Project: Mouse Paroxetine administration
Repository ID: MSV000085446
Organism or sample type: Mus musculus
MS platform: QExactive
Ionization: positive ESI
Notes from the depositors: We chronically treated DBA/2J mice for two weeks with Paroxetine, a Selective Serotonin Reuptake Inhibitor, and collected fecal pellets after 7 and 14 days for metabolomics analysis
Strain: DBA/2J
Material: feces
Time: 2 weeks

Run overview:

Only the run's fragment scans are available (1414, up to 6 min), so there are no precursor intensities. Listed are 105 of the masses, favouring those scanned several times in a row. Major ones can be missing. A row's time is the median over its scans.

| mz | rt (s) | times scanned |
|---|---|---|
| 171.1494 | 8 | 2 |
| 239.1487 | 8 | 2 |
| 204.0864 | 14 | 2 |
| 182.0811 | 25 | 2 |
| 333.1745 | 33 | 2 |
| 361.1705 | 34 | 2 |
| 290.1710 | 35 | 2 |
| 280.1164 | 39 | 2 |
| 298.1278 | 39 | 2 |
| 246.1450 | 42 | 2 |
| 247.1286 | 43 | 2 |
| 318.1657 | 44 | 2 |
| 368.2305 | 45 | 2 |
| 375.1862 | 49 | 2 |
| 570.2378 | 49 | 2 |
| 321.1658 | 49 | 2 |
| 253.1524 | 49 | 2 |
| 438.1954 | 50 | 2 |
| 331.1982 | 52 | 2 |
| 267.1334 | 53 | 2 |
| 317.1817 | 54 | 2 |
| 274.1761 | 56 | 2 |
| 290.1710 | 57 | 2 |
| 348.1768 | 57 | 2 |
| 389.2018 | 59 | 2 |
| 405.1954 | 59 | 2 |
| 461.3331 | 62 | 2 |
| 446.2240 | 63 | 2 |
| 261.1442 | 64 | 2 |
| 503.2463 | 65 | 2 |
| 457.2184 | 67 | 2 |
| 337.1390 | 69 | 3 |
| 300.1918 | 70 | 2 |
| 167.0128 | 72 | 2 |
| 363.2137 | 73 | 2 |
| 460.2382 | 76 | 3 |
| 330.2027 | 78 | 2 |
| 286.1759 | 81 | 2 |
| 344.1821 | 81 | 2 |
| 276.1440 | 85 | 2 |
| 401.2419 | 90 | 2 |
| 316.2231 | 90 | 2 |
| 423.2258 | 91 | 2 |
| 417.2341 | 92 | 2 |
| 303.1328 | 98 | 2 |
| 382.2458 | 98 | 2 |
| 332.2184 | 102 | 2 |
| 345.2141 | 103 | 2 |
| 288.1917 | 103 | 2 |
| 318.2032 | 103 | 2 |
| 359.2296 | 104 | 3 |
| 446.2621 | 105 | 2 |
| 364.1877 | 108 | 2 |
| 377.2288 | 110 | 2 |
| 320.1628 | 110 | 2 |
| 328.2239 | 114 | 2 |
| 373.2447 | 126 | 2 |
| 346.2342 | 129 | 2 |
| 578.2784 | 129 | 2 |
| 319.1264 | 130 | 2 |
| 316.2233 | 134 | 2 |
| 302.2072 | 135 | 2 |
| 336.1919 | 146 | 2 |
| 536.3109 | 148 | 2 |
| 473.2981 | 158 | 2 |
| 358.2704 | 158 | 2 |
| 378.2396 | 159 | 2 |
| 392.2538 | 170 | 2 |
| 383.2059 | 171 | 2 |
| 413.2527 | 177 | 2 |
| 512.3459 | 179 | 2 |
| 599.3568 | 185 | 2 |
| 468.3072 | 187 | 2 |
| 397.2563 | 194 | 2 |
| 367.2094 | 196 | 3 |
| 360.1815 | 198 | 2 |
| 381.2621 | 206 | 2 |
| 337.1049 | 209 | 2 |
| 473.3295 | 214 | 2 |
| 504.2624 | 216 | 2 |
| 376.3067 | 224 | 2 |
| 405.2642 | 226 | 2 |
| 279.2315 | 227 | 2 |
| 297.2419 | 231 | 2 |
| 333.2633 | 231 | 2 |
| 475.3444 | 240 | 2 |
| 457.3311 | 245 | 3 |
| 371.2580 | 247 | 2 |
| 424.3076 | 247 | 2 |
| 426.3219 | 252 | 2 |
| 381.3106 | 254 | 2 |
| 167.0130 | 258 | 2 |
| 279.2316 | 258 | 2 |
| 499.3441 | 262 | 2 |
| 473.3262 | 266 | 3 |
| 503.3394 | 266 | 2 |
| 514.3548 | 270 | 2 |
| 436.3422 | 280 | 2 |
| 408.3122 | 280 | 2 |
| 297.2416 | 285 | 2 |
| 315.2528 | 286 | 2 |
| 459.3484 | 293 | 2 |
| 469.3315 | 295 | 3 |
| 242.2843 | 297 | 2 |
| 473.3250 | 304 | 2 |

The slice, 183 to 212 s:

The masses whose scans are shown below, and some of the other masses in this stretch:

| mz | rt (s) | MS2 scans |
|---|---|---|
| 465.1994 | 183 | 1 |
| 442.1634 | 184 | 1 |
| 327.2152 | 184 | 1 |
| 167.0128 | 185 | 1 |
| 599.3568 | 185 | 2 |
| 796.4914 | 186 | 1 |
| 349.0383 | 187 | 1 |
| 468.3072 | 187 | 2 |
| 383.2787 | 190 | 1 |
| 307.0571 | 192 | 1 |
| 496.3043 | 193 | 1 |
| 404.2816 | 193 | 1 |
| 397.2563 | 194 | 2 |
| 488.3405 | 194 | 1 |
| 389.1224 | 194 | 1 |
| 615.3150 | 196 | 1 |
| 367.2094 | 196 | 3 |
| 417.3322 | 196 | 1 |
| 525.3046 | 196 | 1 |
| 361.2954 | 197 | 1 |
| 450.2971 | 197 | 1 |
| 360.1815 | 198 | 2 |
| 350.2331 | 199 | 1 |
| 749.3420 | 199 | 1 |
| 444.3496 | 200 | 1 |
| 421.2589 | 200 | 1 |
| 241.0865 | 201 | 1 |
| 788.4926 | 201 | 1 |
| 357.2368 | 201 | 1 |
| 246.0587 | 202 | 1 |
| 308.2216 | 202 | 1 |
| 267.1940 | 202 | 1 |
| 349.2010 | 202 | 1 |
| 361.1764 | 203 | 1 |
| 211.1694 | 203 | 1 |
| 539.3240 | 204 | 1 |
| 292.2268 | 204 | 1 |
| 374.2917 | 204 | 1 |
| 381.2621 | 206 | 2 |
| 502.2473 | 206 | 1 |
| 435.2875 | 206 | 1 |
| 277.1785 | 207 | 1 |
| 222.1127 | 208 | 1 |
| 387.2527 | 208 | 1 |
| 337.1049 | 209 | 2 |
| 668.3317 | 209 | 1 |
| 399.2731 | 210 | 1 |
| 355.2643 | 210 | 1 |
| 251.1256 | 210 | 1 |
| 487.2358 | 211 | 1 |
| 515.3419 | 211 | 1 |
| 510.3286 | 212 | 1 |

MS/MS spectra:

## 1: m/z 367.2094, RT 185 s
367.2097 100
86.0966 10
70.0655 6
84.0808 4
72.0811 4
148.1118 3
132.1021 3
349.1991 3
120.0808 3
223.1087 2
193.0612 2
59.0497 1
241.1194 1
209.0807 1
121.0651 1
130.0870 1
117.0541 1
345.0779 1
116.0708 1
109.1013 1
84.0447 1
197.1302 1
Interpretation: Precursor loses H2O to 349.1991. Small ions: 148.1118 C10H14N+, 130.0870 C6H12NO2+, 117.0541 C5H9O3+, 116.0708 C5H10NO2+, 109.1013 C8H13+, 86.0966 C5H12N+, 84.0808 C5H10N+, 84.0447 C4H6NO+, 72.0811 C4H10N+, 70.0655 C4H8N+, 59.0497 C3H7O+. Formula: undetermined. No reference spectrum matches.

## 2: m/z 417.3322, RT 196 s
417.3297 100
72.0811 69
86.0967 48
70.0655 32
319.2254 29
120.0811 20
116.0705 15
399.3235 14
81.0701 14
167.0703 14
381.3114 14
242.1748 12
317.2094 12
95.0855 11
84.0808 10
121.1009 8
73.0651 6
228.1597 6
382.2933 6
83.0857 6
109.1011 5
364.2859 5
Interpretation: The ion is C22H45N2O5+.
Peak formulas, by exact mass:
- 417.3297 precursor
- 399.3235 C22H43N2O4+
- 382.2933 C22H40NO4+
- 381.3114 C22H41N2O3+
- 364.2859 C22H38NO3+
- 317.2094 C15H29N2O5+
- 242.1748 C13H24NO3+
- 228.1597 C12H22NO3+
- 167.0703 C9H11O3+
- 121.1009 C9H13+
- 116.0705 C5H10NO2+
- 109.1011 C8H13+
- 95.0855 C7H11+
- 86.0967 C5H12N+
- 84.0808 C5H10N+
- 83.0857 C6H11+
- 81.0701 C6H9+
- 73.0651 C4H9O+
- 72.0811 C4H10N+
- 70.0655 C4H8N+

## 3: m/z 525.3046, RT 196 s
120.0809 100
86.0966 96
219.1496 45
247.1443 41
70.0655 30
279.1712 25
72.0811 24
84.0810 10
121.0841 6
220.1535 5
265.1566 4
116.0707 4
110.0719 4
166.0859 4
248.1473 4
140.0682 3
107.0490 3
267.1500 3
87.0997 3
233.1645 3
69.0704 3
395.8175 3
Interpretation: The ion is C29H41N4O5+.
Peak formulas, by exact mass:
- 279.1712 C15H23N2O3+
- 265.1566 C14H21N2O3+
- 247.1443 C14H19N2O2+
- 219.1496 C13H19N2O+
- 116.0707 C5H10NO2+
- 110.0719 C5H8N3+
- 86.0966 C5H12N+
- 84.0810 C5H10N+
- 72.0811 C4H10N+
- 70.0655 C4H8N+

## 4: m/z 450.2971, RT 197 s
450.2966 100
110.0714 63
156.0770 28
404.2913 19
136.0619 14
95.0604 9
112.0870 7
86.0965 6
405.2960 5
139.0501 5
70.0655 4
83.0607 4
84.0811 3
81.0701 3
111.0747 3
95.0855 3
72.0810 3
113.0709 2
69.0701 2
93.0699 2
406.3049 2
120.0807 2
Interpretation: C24H40N3O5+; most likely C24H39N3O5 as [M+H]+. No structure assigned. Class: Carboxylic acids and derivatives.
Peak formulas, by exact mass:
- 450.2966 precursor
- 404.2913 C23H38N3O3+
- 156.0770 C6H10N3O2+
- 139.0501 C6H7N2O2+
- 112.0870 C5H10N3+
- 110.0714 C5H8N3+
- 95.0855 C7H11+
- 95.0604 C5H7N2+
- 86.0965 C5H12N+
- 84.0811 C5H10N+
- 83.0607 C4H7N2+
- 81.0701 C6H9+
- 72.0810 C4H10N+
- 70.0655 C4H8N+

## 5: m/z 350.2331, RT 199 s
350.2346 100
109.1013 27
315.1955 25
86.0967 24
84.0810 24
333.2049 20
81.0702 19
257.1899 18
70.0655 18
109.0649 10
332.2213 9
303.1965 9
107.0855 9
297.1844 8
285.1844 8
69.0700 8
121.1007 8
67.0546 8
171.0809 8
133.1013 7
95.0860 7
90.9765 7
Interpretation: The ion is C20H32NO4+.
Peak formulas, by exact mass:
- 350.2346 precursor
- 333.2049 C20H29O4+
- 332.2213 C20H30NO3+
- 315.1955 C20H27O3+
- 303.1965 C19H27O3+
- 297.1844 C20H25O2+
- 285.1844 C19H25O2+
- 257.1899 C18H25O+
- 171.0809 C12H11O+
- 133.1013 C10H13+
- 121.1007 C9H13+
- 109.1013 C8H13+
- 109.0649 C7H9O+
- 107.0855 C8H11+
- 95.0860 C7H11+
- 81.0702 C6H9+
- 69.0700 C5H9+
- 67.0546 C5H7+

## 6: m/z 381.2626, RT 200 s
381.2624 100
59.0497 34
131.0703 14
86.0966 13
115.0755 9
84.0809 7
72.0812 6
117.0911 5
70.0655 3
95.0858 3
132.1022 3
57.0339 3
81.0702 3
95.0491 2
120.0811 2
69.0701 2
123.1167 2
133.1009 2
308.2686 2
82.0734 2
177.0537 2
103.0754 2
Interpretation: Small ions: 133.1009 C10H13+, 123.1167 C9H15+, 95.0858 C7H11+, 86.0966 C5H12N+, 84.0809 C5H10N+, 81.0702 C6H9+, 72.0812 C4H10N+, 70.0655 C4H8N+, 69.0701 C5H9+, 59.0497 C3H7O+, 57.0339 C3H5O+. Formula: undetermined. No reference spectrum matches.

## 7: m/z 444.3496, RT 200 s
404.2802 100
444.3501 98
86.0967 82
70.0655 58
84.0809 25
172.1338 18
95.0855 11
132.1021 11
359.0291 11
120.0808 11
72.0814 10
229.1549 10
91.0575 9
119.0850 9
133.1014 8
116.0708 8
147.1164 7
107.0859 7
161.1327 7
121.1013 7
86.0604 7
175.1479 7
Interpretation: Ion formula probably C28H46NO3+.
Peak formulas, by exact mass:
- 444.3501 precursor
- 175.1479 C13H19+
- 172.1338 C9H18NO2+
- 161.1327 C12H17+
- 147.1164 C11H15+
- 133.1014 C10H13+
- 132.1021 C6H14NO2+
- 121.1013 C9H13+
- 119.0850 C9H11+
- 116.0708 C5H10NO2+
- 107.0859 C8H11+
- 95.0855 C7H11+
- 86.0967 C5H12N+
- 86.0604 C4H8NO+
- 84.0809 C5H10N+
- 72.0814 C4H10N+
- 70.0655 C4H8N+

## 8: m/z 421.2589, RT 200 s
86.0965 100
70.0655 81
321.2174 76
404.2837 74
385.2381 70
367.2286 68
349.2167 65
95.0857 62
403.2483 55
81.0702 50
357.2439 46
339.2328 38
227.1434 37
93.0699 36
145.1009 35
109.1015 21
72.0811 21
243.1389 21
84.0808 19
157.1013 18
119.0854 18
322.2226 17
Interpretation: Precursor loses H2O to 403.2483, 2 H2O to 385.2381, 3 H2O to 367.2286, CH2O2 + H2O to 357.2439. Small ions: 157.1013 C12H13+, 145.1009 C11H13+, 119.0854 C9H11+, 109.1015 C8H13+, 95.0857 C7H11+, 93.0699 C7H9+, 86.0965 C5H12N+, 84.0808 C5H10N+, 81.0702 C6H9+, 72.0811 C4H10N+, 70.0655 C4H8N+. Formula: undetermined. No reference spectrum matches.

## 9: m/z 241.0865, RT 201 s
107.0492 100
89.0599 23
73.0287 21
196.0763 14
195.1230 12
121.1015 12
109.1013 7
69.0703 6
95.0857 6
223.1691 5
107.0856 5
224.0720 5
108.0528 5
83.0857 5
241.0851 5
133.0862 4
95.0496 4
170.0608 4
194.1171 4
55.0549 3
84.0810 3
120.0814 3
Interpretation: Ranked ion formulas (unconfirmed): C15H13O3+ 0.52. If right, neutral C15H12O3, [M+H]+. Assuming C15H13O3+: peaks explained: 107.0492 C7H7O+, 95.0496 C6H7O+, 73.0287 C3H5O2+. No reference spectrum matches.

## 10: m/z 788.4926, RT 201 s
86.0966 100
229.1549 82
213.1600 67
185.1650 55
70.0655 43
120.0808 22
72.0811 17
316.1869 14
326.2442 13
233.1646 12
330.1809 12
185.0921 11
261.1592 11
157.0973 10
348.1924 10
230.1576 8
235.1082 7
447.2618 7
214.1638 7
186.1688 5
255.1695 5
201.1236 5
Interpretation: C40H66N7O9+; most likely C40H65N7O9 as [M+H]+. No structure assigned. Class: Polypeptides.
Peak formulas, by exact mass:
- 330.1809 C18H24N3O3+
- 326.2442 C17H32N3O3+
- 261.1592 C15H21N2O2+
- 255.1695 C13H23N2O3+
- 235.1082 C12H15N2O3+
- 233.1646 C14H21N2O+
- 229.1549 C11H21N2O3+
- 213.1600 C11H21N2O2+
- 201.1236 C9H17N2O3+
- 185.1650 C10H21N2O+
- 185.0921 C8H13N2O3+
- 157.0973 C7H13N2O2+
- 86.0966 C5H12N+
- 72.0811 C4H10N+
- 70.0655 C4H8N+

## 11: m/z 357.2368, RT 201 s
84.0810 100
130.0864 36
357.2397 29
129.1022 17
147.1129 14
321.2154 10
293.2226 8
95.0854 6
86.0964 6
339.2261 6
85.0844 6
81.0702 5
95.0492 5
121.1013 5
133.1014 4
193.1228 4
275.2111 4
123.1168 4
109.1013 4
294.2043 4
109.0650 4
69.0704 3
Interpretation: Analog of FA 12:2 amide of lysine; mass difference +31.9898, +O2. Formula C18H32N2O5, [M+H]+. Probably two more oxygens; the site is not known. Treat the relationship as a lead only.
Peak formulas, by exact mass:
- 357.2397 precursor
- 339.2261 C18H31N2O4+
- 193.1228 C12H17O2+
- 147.1129 C6H15N2O2+
- 133.1014 C10H13+
- 130.0864 C6H12NO2+
- 129.1022 C6H13N2O+
- 123.1168 C9H15+
- 121.1013 C9H13+
- 109.1013 C8H13+
- 95.0854 C7H11+
- 95.0492 C6H7O+
- 86.0964 C5H12N+
- 84.0810 C5H10N+
- 81.0702 C6H9+
- 69.0704 C5H9+

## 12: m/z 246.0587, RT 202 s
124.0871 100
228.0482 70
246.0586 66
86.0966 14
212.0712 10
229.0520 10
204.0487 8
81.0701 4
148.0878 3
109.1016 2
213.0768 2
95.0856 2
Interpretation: C13H12NO2S+; most likely C13H11NO2S as [M+H]+. No structure assigned.

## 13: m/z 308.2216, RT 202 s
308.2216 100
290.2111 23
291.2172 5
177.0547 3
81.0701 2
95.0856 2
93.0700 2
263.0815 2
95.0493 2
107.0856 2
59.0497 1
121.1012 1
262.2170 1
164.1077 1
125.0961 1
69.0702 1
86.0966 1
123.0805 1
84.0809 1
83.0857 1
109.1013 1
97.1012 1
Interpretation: The ion is C18H30NO3+.
Peak formulas, by exact mass:
- 308.2216 precursor
- 290.2111 C18H28NO2+
- 262.2170 C17H28NO+
- 164.1077 C10H14NO+
- 125.0961 C8H13O+
- 123.0805 C8H11O+
- 121.1012 C9H13+
- 107.0856 C8H11+
- 95.0856 C7H11+
- 95.0493 C6H7O+
- 93.0700 C7H9+
- 86.0966 C5H12N+
- 84.0809 C5H10N+
- 83.0857 C6H11+
- 81.0701 C6H9+
- 69.0702 C5H9+
- 59.0497 C3H7O+

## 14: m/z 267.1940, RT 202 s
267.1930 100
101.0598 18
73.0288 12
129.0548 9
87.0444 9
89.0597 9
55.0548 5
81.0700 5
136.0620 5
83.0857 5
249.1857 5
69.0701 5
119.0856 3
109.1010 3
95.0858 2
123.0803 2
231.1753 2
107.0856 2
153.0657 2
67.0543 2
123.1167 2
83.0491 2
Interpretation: Ranked ion formulas (unconfirmed): C16H27O3+ 0.84. Assuming C16H27O3+: assigned ions: 249.1857 C16H25O2+, 231.1753 C16H23O+, 129.0548 C6H9O3+, 123.1167 C9H15+, 123.0803 C8H11O+, 119.0856 C9H11+, 109.1010 C8H13+, 107.0856 C8H11+, 101.0598 C5H9O2+, 95.0858 C7H11+, 87.0444 C4H7O2+, 83.0857 C6H11+, 83.0491 C5H7O+, 81.0700 C6H9+, 73.0288 C3H5O2+, 69.0701 C5H9+, 67.0543 C5H7+, 55.0548 C4H7+. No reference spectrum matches.

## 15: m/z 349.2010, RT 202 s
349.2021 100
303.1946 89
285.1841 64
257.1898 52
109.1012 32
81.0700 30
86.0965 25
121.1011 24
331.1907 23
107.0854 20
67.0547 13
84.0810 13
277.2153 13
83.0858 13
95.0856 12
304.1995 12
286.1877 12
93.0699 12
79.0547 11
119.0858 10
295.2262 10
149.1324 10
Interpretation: Ion C20H29O5+; neutral C20H28O5, RDBE 7; structure open.
Peak formulas, by exact mass:
- 349.2021 precursor
- 331.1907 C20H27O4+
- 303.1946 C19H27O3+
- 285.1841 C19H25O2+
- 277.2153 C18H29O2+
- 257.1898 C18H25O+
- 149.1324 C11H17+
- 121.1011 C9H13+
- 119.0858 C9H11+
- 109.1012 C8H13+
- 107.0854 C8H11+
- 95.0856 C7H11+
- 93.0699 C7H9+
- 83.0858 C6H11+
- 81.0700 C6H9+
- 79.0547 C6H7+
- 67.0547 C5H7+

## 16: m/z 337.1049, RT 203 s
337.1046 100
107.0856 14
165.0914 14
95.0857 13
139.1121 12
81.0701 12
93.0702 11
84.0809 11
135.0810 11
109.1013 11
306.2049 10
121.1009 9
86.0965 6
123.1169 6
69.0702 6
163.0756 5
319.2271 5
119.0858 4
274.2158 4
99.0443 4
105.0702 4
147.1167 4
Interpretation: Small ions: 147.1167 C11H15+, 135.0810 C9H11O+, 123.1169 C9H15+, 121.1009 C9H13+, 119.0858 C9H11+, 109.1013 C8H13+, 107.0856 C8H11+, 105.0702 C8H9+, 95.0857 C7H11+, 93.0702 C7H9+, 86.0965 C5H12N+, 84.0809 C5H10N+, 81.0701 C6H9+, 69.0702 C5H9+. Formula: undetermined. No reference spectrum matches.

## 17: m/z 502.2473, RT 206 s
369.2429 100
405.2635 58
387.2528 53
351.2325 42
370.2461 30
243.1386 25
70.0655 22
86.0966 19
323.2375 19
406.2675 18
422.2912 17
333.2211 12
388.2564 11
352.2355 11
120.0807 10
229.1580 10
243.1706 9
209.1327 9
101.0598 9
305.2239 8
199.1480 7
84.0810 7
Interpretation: The ion is C24H40NO8S+.

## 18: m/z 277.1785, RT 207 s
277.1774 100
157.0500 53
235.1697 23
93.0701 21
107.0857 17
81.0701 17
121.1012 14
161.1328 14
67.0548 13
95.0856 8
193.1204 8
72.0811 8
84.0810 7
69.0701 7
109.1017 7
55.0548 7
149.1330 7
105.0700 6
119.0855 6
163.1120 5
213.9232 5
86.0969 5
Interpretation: Small ions: 161.1328 C12H17+, 149.1330 C11H17+, 121.1012 C9H13+, 119.0855 C9H11+, 109.1017 C8H13+, 107.0857 C8H11+, 105.0700 C8H9+, 95.0856 C7H11+, 93.0701 C7H9+, 86.0969 C5H12N+, 84.0810 C5H10N+, 81.0701 C6H9+, 72.0811 C4H10N+, 69.0701 C5H9+, 67.0548 C5H7+, 55.0548 C4H7+. Formula: undetermined. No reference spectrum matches.

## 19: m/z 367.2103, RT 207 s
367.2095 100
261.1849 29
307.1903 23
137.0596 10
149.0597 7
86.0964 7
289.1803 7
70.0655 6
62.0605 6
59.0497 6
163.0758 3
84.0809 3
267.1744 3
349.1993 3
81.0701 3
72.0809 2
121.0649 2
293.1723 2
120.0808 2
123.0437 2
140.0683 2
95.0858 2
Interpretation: Precursor loses C2H4O2 to 307.1903. Small ions: 95.0858 C7H11+, 86.0964 C5H12N+, 84.0809 C5H10N+, 81.0701 C6H9+, 72.0809 C4H10N+, 70.0655 C4H8N+, 62.0605 C2H8NO+, 59.0497 C3H7O+. Formula: undetermined. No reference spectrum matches.

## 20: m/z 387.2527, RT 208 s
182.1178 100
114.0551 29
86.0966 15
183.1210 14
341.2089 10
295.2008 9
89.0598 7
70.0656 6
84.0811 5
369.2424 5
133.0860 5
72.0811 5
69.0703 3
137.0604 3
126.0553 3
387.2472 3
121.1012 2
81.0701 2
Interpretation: Small ions: 114.0551 C5H8NO2+, 89.0598 C4H9O2+, 86.0966 C5H12N+, 70.0656 C4H8N+. Formula: undetermined. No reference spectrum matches.

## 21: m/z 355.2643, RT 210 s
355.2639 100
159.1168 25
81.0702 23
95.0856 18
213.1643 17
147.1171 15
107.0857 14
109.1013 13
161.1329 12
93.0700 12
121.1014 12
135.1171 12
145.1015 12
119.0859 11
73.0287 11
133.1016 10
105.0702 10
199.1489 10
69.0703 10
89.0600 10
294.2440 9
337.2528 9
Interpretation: Precursor loses H2O to 337.2528. Small ions: 161.1329 C12H17+, 159.1168 C12H15+, 147.1171 C11H15+, 145.1015 C11H13+, 135.1171 C10H15+, 133.1016 C10H13+, 121.1014 C9H13+, 119.0859 C9H11+, 109.1013 C8H13+, 107.0857 C8H11+, 105.0702 C8H9+, 95.0856 C7H11+, 93.0700 C7H9+, 89.0600 C4H9O2+, 81.0702 C6H9+, 73.0287 C3H5O2+, 69.0703 C5H9+. Formula: undetermined. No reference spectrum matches.

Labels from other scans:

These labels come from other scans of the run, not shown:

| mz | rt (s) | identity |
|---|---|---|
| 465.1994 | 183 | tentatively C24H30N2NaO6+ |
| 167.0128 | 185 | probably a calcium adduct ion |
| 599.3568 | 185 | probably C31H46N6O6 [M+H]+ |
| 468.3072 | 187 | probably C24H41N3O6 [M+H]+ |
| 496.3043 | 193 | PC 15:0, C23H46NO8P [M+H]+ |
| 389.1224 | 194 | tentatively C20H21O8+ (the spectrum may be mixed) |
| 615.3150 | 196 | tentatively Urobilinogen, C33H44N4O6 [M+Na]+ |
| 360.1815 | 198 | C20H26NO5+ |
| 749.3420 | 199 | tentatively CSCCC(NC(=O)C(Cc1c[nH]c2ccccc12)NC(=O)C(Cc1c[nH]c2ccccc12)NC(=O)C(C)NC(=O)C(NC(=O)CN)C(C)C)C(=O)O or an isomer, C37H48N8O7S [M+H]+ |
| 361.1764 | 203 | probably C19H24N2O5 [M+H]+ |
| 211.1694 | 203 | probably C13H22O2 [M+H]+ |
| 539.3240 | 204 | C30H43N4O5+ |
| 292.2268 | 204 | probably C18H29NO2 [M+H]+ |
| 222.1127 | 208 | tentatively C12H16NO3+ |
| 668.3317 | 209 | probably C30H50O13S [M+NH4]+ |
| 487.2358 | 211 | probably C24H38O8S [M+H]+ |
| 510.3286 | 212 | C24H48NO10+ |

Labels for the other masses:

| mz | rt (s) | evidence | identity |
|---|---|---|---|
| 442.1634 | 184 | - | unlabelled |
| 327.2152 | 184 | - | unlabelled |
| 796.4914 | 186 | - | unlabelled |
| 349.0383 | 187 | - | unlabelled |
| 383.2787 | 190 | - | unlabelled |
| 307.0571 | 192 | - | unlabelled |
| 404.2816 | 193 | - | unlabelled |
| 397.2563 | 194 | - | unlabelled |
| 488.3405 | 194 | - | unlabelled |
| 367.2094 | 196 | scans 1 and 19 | unlabelled |
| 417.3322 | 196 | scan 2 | C22H45N2O5+ |
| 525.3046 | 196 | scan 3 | C29H41N4O5+ |
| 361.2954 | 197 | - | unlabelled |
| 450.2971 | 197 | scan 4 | probably C24H39N3O5 [M+H]+ |
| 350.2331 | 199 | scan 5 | C20H32NO4+ |
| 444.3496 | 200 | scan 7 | tentatively C28H46NO3+ |
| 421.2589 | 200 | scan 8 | unlabelled |
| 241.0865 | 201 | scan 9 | unlabelled |
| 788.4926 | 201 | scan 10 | probably C40H65N7O9 [M+H]+ |
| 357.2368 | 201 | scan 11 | probably C18H32N2O5 [M+H]+ |
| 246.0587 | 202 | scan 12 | probably C13H11NO2S [M+H]+ |
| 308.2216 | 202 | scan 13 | C18H30NO3+ |
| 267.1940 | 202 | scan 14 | unlabelled |
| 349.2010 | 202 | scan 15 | C20H29O5+ |
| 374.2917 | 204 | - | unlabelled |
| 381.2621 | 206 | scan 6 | unlabelled |
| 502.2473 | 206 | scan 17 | probably C24H40NO8S+ |
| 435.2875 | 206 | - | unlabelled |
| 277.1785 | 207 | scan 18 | unlabelled |
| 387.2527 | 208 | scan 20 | unlabelled |
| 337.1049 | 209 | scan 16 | unlabelled |
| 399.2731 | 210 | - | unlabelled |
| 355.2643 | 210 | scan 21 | unlabelled |
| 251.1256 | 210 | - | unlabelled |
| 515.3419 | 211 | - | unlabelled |